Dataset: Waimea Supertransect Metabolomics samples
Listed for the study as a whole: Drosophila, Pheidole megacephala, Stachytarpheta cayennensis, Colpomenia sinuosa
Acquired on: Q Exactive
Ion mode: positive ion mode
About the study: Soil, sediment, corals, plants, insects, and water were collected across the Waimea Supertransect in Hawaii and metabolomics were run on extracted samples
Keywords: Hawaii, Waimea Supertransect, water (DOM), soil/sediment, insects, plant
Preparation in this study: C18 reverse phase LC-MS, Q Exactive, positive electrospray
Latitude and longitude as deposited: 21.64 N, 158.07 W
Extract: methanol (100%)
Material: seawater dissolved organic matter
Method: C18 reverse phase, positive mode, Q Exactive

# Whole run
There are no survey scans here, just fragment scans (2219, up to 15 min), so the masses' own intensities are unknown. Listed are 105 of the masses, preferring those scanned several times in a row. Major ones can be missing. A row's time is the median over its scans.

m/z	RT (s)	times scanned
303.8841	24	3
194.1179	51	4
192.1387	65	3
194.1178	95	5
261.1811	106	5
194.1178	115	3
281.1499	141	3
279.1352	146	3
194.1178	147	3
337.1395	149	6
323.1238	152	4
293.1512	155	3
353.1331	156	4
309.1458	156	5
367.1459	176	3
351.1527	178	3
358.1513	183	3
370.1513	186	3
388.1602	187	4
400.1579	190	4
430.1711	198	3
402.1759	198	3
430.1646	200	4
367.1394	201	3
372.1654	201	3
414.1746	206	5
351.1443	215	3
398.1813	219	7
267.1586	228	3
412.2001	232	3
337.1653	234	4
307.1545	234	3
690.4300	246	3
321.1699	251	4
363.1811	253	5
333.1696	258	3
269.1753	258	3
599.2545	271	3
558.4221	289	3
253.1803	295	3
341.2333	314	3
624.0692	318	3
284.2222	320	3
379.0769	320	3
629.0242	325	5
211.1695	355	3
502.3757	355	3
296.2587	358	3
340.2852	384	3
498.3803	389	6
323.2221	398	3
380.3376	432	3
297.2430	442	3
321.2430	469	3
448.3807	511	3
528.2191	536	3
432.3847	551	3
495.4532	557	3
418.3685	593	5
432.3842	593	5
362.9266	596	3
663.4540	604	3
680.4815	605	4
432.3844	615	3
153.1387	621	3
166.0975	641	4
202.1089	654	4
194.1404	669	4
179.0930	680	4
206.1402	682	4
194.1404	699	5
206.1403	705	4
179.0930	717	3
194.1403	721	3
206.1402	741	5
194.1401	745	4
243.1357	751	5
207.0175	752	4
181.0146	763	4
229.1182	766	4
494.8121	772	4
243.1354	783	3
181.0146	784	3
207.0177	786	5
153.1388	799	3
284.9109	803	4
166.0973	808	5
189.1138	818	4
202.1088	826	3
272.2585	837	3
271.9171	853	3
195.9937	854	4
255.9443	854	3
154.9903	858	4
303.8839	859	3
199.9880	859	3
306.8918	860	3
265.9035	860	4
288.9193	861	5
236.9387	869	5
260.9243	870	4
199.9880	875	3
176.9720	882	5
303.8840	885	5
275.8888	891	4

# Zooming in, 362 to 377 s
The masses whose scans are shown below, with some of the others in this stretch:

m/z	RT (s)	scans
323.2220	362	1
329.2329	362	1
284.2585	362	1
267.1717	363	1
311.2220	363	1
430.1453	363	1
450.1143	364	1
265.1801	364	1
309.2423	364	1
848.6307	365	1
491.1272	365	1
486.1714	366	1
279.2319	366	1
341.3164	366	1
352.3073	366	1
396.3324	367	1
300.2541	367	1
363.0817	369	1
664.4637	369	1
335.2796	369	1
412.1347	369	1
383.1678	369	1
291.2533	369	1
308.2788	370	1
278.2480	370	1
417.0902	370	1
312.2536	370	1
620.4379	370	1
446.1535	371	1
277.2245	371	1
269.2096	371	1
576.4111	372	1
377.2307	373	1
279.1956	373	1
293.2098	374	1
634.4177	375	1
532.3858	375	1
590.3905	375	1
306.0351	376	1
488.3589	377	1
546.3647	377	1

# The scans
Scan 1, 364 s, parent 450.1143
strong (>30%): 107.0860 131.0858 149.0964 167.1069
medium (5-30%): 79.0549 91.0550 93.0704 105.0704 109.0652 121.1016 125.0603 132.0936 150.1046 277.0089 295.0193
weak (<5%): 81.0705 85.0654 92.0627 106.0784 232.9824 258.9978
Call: Small ions: 149.0964 C10H13O+, 131.0858 C10H11+, 125.0603 C7H9O2+, 121.1016 C9H13+, 109.0652 C7H9O+, 107.0860 C8H11+, 105.0704 C8H9+, 93.0704 C7H9+, 91.0550 C7H7+, 79.0549 C6H7+. Candidate ion formulas, none certain: C28H17FNO4+ 0.45. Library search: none.

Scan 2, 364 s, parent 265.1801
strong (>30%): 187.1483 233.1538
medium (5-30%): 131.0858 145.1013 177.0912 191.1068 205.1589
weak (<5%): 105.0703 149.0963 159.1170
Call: Ion C16H25O3+, likely [M+H]+ of C16H24O3; structure open.
Fragment ions:
233.1538 C15H21O2+ (CH4O lost)
205.1589 C14H21O+ (C2H4O2 lost)
191.1068 C12H15O2+ (C4H10O lost)
187.1483 C14H19+ (C2H6O3 lost)
177.0912 C11H13O2+ (C5H12O lost)
159.1170 C12H15+ (C4H10O3 lost)
149.0963 C10H13O+ (C6H12O2 lost)
145.1013 C11H13+ (C5H12O3 lost)
131.0858 C10H11+ (C6H14O3 lost)

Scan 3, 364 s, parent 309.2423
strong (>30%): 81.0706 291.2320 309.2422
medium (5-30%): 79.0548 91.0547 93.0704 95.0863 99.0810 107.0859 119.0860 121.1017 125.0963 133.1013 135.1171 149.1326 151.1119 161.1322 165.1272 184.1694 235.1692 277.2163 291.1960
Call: Composition C19H33O3+; not identified further.
Fragment ions:
309.2422 precursor
291.2320 C19H31O2+ (H2O lost)
277.2163 C18H29O2+ (CH4O lost)
165.1272 C11H17O+ (C8H16O2 lost)
161.1322 C12H17+ (C7H16O3 lost)
151.1119 C10H15O+ (C9H18O2 lost)
149.1326 C11H17+ (C8H16O3 lost)
135.1171 C10H15+ (C9H18O3 lost)
133.1013 C10H13+ (C9H20O3 lost)
125.0963 C8H13O+ (C11H20O2 lost)
121.1017 C9H13+ (C10H20O3 lost)
119.0860 C9H11+ (C10H22O3 lost)
107.0859 C8H11+
99.0810 C6H11O+
95.0863 C7H11+
93.0704 C7H9+
91.0547 C7H7+
81.0706 C6H9+
79.0548 C6H7+

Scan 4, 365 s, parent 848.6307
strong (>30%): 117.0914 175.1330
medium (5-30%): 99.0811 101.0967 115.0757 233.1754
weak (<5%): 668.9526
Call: Tentatively CC(O)COC(C)COC(C)COC(C)COC(C)COC(C)COC(C)COC(C)COC(C)COC(C)COC(C)COC(C)COC(C)COC(C)CO (C42H86O15, [M+NH4]+). Class: Organooxygen compounds.
Candidates for C42H86O15 [M+NH4]+, with the chance of each:
CC(O)COC(C)COC(C)COC(C)COC(C)COC(C)COC(C)COC(C)COC(C)COC(C)COC(C)COC(C)COC(C)COC(C)CO (62%)
not listed (38%)
Fragment ions:
233.1754 C12H25O4+
175.1330 C9H19O3+
117.0914 C6H13O2+
115.0757 C6H11O2+
101.0967 C6H13O+
99.0811 C6H11O+

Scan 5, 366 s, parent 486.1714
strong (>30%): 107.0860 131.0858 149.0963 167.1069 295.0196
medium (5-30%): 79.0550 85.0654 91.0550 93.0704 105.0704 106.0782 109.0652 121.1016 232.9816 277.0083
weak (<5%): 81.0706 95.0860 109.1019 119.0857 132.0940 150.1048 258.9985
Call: Small ions: 131.0858 C10H11+, 121.1016 C9H13+, 109.0652 C7H9O+, 107.0860 C8H11+, 105.0704 C8H9+, 93.0704 C7H9+, 91.0550 C7H7+, 85.0654 C5H9O+, 79.0550 C6H7+. No confident formula. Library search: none.

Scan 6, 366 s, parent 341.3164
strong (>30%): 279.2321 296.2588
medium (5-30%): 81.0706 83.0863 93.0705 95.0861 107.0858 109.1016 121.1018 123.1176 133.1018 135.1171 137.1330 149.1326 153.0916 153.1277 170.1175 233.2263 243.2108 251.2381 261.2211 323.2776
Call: Tentative composition C20H41N2O2+. A better scan would help confirm this.
Fragment ions:
296.2588 C18H34NO2+ (C2H7N lost)
251.2381 C17H31O+ (C3H10N2O lost)
170.1175 C9H16NO2+ (C11H25N lost)
153.1277 C10H17O+ (C10H24N2O lost)
153.0916 C9H13O2+
149.1326 C11H17+
137.1330 C10H17+
135.1171 C10H15+
133.1018 C10H13+
123.1176 C9H15+
121.1018 C9H13+
109.1016 C8H13+
107.0858 C8H11+
95.0861 C7H11+
93.0705 C7H9+
83.0863 C6H11+
81.0706 C6H9+

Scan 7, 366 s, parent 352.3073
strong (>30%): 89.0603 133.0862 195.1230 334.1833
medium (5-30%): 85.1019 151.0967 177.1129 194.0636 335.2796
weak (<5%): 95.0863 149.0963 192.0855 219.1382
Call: Ion C18H42NO5+, likely [M+NH4]+ of C18H38O5; structure open. A better scan would help confirm this.
Candidates for C18H38O5 [M+NH4]+, with the chance of each:
2-[2-[2-(2-decoxyethoxy)ethoxy]ethoxy]ethanol, CCCCCCCCCCOCCOCCOCCOCCO (26%)
2-[2-[2-[2-(8-methylnonoxy)ethoxy]ethoxy]ethoxy]ethanol, CC(C)CCCCCCCOCCOCCOCCOCCO (3%)
not listed (71%)
Fragment ions:
335.2796 C18H39O5+ (NH3 lost)
195.1230 C8H19O5+ (C10H23N lost)
151.0967 C6H15O4+
85.1019 C6H13+

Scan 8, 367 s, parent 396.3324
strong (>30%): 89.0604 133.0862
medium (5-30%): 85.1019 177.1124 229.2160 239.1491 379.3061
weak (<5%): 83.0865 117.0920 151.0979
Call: Tentatively 2-[2-[2-[2-(2-decoxyethoxy)ethoxy]ethoxy]ethoxy]ethanol, CCCCCCCCCCOCCOCCOCCOCCOCCO or a related isomer (C20H42O6, [M+NH4]+). Class: Organooxygen compounds.
Fragment ions:
379.3061 C20H43O6+ (NH3 lost)
239.1491 C10H23O6+ (C10H23N lost)
177.1124 C8H17O4+
151.0979 C6H15O4+
133.0862 C6H13O3+
89.0604 C4H9O2+
85.1019 C6H13+

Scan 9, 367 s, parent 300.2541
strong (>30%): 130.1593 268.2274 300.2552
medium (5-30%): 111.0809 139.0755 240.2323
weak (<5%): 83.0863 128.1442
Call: Composition C17H34NO3+; not identified further. Class: Fatty Acyls.
Fragment ions:
300.2552 precursor
268.2274 C16H30NO2+ (CH4O lost)
240.2323 C15H30NO+ (C2H4O2 lost)
139.0755 C8H11O2+
130.1593 C8H20N+ (C9H14O3 lost)
111.0809 C7H11O+ (C10H23NO2 lost)
83.0863 C6H11+

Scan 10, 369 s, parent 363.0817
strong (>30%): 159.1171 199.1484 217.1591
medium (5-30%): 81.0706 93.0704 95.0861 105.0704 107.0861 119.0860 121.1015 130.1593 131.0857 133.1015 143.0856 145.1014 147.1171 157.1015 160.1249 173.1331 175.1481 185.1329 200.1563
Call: Small ions: 159.1171 C12H15+, 157.1015 C12H13+, 147.1171 C11H15+, 145.1014 C11H13+, 143.0856 C11H11+, 133.1015 C10H13+, 131.0857 C10H11+, 130.1593 C8H20N+, 121.1015 C9H13+, 119.0860 C9H11+, 107.0861 C8H11+, 105.0704 C8H9+, 95.0861 C7H11+, 93.0704 C7H9+, 81.0706 C6H9+. Candidate ion formulas, none certain: C16H20BrN4O+ 0.14. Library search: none.

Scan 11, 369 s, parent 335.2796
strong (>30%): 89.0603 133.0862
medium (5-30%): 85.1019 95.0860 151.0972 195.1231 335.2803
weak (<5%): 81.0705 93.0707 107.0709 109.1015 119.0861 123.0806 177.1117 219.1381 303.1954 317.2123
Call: Elutes with scan 7, and the two masses fit one molecule, C18H38O5, as [M+NH4]+ there and [M+H]+ here. That would make the ion C18H39O5+.
Fragment ions:
335.2803 precursor
195.1231 C8H19O5+ (C10H20 lost)
151.0972 C6H15O4+ (C12H24O lost)
95.0860 C7H11+
93.0707 C7H9+
85.1019 C6H13+
81.0705 C6H9+

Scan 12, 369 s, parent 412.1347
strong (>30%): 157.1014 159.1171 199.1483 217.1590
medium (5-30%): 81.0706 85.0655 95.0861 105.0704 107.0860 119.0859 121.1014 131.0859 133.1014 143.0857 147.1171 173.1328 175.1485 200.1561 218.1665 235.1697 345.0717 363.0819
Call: Small ions: 173.1328 C13H17+, 159.1171 C12H15+, 157.1014 C12H13+, 147.1171 C11H15+, 143.0857 C11H11+, 133.1014 C10H13+, 131.0859 C10H11+, 121.1014 C9H13+, 119.0859 C9H11+, 107.0860 C8H11+, 105.0704 C8H9+, 95.0861 C7H11+, 85.0655 C5H9O+, 81.0706 C6H9+. Candidate ion formulas, none certain: C17H22N3O9+ 0.13. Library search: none.

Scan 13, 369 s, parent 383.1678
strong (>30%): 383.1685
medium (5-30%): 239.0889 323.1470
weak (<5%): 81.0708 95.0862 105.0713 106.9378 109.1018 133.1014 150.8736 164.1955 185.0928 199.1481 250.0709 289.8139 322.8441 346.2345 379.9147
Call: Tentative composition C17H28NaO8+.
Fragment ions:
383.1685 precursor
323.1470 C15H24NaO6+ (C2H4O2 lost)
199.1481 C15H19+
133.1014 C10H13+
109.1018 C8H13+
105.0713 C8H9+
95.0862 C7H11+
81.0708 C6H9+

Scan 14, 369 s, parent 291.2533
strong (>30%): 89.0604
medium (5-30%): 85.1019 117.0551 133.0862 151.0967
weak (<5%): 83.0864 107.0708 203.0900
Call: Tentatively 2-[2-(2-decoxyethoxy)ethoxy]ethanol, CCCCCCCCCCOCCOCCOCCO or a related isomer (C16H34O4, [M+H]+). Class: Organooxygen compounds.
Fragment ions:
151.0967 C6H15O4+ (C10H20 lost)
117.0551 C5H9O3+
107.0708 C4H11O3+ (C12H24O lost)
85.1019 C6H13+

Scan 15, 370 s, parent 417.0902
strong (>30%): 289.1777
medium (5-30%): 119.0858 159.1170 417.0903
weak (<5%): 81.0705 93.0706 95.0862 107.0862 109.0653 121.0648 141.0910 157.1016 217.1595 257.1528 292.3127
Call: Small ions: 159.1170 C12H15+, 119.0858 C9H11+. No confident formula. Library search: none.

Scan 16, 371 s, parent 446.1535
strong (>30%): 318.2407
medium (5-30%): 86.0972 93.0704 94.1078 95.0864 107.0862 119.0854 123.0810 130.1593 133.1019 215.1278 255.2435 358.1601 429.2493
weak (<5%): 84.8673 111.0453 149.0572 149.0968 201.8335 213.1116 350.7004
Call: Small ions: 133.1019 C10H13+, 130.1593 C8H20N+, 123.0810 C8H11O+, 107.0862 C8H11+, 95.0864 C7H11+, 93.0704 C7H9+, 86.0972 C5H12N+. Commonly read as 86.0972 (leucine or isoleucine immonium), though other structures fit. No confident formula. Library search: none.

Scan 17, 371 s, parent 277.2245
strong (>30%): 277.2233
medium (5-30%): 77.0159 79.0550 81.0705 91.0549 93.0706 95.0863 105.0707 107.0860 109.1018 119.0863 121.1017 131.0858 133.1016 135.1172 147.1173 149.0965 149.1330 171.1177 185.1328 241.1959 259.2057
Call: Small ions: 109.1018 C8H13+, 95.0863 C7H11+, 81.0705 C6H9+. No confident formula. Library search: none.

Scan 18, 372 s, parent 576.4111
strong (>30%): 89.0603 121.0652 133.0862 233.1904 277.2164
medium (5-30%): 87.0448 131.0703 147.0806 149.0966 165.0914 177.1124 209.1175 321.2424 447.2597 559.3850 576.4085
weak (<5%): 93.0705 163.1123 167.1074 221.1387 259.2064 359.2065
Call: Tentatively Anapoe-X-114, CC(C)(C)CC(C)(C)c1ccc(OCCOCCOCCOCCOCCOCCOCCOCCO)cc1 (C30H54O9, [M+NH4]+).
Candidates for C30H54O9 [M+NH4]+, with the chance of each:
Anapoe-X-114, CC(C)(C)CC(C)(C)c1ccc(OCCOCCOCCOCCOCCOCCOCCOCCO)cc1 (53%)
CCCCCCCCc1ccc(OCCOCCOCCOCCOCCOCCOCCOCCO)cc1 (11%)
not listed (36%)
Fragment ions:
576.4085 precursor
559.3850 C30H55O9+ (NH3 lost)
447.2597 C22H39O9+ (C8H19N lost)
277.2164 C18H29O2+
233.1904 C16H25O+
221.1387 C10H21O5+
209.1175 C12H17O3+
177.1124 C8H17O4+
167.1074 C10H15O2+
165.0914 C10H13O2+
149.0966 C10H13O+
147.0806 C10H11O+
133.0862 C6H13O3+
131.0703 C6H11O3+
121.0652 C8H9O+
93.0705 C7H9+
89.0603 C4H9O2+
87.0448 C4H7O2+

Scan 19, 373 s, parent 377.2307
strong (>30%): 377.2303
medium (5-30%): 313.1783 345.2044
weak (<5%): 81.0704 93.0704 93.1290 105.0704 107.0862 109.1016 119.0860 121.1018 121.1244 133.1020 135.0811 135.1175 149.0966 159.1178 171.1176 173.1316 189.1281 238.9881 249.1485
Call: Ion C20H34NaO5+, likely [M+Na]+ of C20H34O5; structure open.
Fragment ions:
377.2303 precursor
345.2044 C19H30NaO4+ (CH4O lost)
189.1281 C13H17O+
171.1176 C13H15+
159.1178 C12H15+
149.0966 C10H13O+
135.1175 C10H15+
135.0811 C9H11O+
133.1020 C10H13+
121.1018 C9H13+
119.0860 C9H11+
109.1016 C8H13+
107.0862 C8H11+
105.0704 C8H9+
93.0704 C7H9+
81.0704 C6H9+

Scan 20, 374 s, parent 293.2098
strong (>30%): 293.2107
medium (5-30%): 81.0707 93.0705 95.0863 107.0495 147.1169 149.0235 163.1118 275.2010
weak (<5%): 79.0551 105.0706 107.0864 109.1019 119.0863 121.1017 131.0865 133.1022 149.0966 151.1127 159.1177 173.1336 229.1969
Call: Composition C18H29O3+; not identified further.
Fragment ions:
293.2107 precursor
275.2010 C18H27O2+ (H2O lost)
229.1969 C17H25+ (CH2O2 + H2O lost)
173.1336 C13H17+ (C5H12O3 lost)
163.1118 C11H15O+ (C7H14O2 lost)
159.1177 C12H15+ (C6H14O3 lost)
151.1127 C10H15O+ (C8H14O2 lost)
149.0966 C10H13O+ (C8H16O2 lost)
147.1169 C11H15+ (C7H14O3 lost)
133.1022 C10H13+ (C8H16O3 lost)
131.0865 C10H11+ (C8H18O3 lost)
121.1017 C9H13+ (C9H16O3 lost)
119.0863 C9H11+ (C9H18O3 lost)
109.1019 C8H13+ (C10H16O3 lost)
107.0864 C8H11+ (C10H18O3 lost)
107.0495 C7H7O+ (C11H22O2 lost)
105.0706 C8H9+ (C10H20O3 lost)
95.0863 C7H11+ (C11H18O3 lost)
93.0705 C7H9+
81.0707 C6H9+
79.0551 C6H7+

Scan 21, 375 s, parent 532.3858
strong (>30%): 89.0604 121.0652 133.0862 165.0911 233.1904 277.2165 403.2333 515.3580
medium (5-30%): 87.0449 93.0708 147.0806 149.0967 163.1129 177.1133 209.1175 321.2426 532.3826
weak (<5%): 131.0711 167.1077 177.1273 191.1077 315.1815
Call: [M+NH4]+ of C28H50O8, probably CC(C)(C)CC(C)(C)c1ccc(OCCOCCOCCOCCOCCOCCOCCO)cc1. Class: Benzene and substituted derivatives.
Candidates for C28H50O8 [M+NH4]+, with the chance of each:
CC(C)(C)CC(C)(C)c1ccc(OCCOCCOCCOCCOCCOCCOCCO)cc1 (74%)
not listed (26%)
Fragment ions:
532.3826 precursor
515.3580 C28H51O8+ (NH3 lost)
403.2333 C20H35O8+ from *c1ccc(OCCOCCOCCOCCOCCOCCOCCO)cc1
315.1815 C16H27O6+
277.2165 C18H29O2+ from *CCOCCOc1ccc(C(C)(C)CC(C)(C)C)cc1
233.1904 C16H25O+ from *CCOc1ccc(C(C)(C)CC(C)(C)C)cc1
209.1175 C12H17O3+
191.1077 C12H15O2+
177.1273 C12H17O+
167.1077 C10H15O2+
165.0911 C10H13O2+
163.1129 C11H15O+
149.0967 C10H13O+
147.0806 C10H11O+
121.0652 C8H9O+
93.0708 C7H9+
87.0449 C4H7O2+

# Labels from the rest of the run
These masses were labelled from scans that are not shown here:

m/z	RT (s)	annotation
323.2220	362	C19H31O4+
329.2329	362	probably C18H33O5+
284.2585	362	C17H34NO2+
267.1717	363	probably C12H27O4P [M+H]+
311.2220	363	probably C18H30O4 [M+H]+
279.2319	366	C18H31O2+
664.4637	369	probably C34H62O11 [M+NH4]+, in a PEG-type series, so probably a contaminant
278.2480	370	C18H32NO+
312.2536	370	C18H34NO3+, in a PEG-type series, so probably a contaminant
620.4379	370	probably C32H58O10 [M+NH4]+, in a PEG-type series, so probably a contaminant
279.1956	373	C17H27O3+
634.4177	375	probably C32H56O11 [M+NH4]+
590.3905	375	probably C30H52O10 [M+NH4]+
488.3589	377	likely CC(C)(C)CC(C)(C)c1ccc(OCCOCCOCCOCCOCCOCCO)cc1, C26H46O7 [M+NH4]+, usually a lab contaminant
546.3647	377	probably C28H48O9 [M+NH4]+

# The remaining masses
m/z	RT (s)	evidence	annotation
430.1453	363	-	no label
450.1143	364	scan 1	no label
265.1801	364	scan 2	probably C16H24O3 [M+H]+
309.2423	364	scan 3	C19H33O3+
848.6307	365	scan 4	tentatively CC(O)COC(C)COC(C)COC(C)COC(C)COC(C)COC(C)COC(C)COC(C)COC(C)COC(C)COC(C)COC(C)COC(C)CO, C42H86O15 [M+NH4]+, usually a lab contaminant
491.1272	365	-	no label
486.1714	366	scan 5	no label
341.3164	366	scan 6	tentatively C20H41N2O2+
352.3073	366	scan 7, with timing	probably [M+NH4]+ of the molecule that gives 335.2796 (C18H38O5)
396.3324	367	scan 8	tentatively 2-[2-[2-[2-(2-decoxyethoxy)ethoxy]ethoxy]ethoxy]ethanol or an isomer, C20H42O6 [M+NH4]+, usually a lab contaminant
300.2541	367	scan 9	C17H34NO3+
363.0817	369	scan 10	no label
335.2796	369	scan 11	probably C18H38O5 [M+H]+
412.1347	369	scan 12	no label
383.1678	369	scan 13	tentatively C17H28NaO8+
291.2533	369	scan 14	tentatively 2-[2-(2-decoxyethoxy)ethoxy]ethanol or an isomer, C16H34O4 [M+H]+, usually a lab contaminant
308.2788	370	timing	probably [M+NH4]+ of the molecule that gives 291.2533 (tentatively 2-[2-(2-decoxyethoxy)ethoxy]ethanol or an isomer), usually a lab contaminant
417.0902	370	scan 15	no label
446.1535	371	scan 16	no label
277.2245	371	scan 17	no label
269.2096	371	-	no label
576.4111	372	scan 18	tentatively Anapoe-X-114, C30H54O9 [M+NH4]+, usually a lab contaminant
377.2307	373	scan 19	probably C20H34O5 [M+Na]+
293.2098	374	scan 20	C18H29O3+
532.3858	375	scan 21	likely CC(C)(C)CC(C)(C)c1ccc(OCCOCCOCCOCCOCCOCCOCCO)cc1, C28H50O8 [M+NH4]+, usually a lab contaminant
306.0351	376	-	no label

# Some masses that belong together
- At 369 s, 2 masses probably come from one molecule, C18H38O5: 335.2796 [M+H]+ and 352.3073 [M+NH4]+.
- At 369 s, 2 masses probably come from one molecule, tentatively 2-[2-(2-decoxyethoxy)ethoxy]ethanol or an isomer (C16H34O4), usually a lab contaminant: 291.2533 [M+H]+ and 308.2788 [M+NH4]+.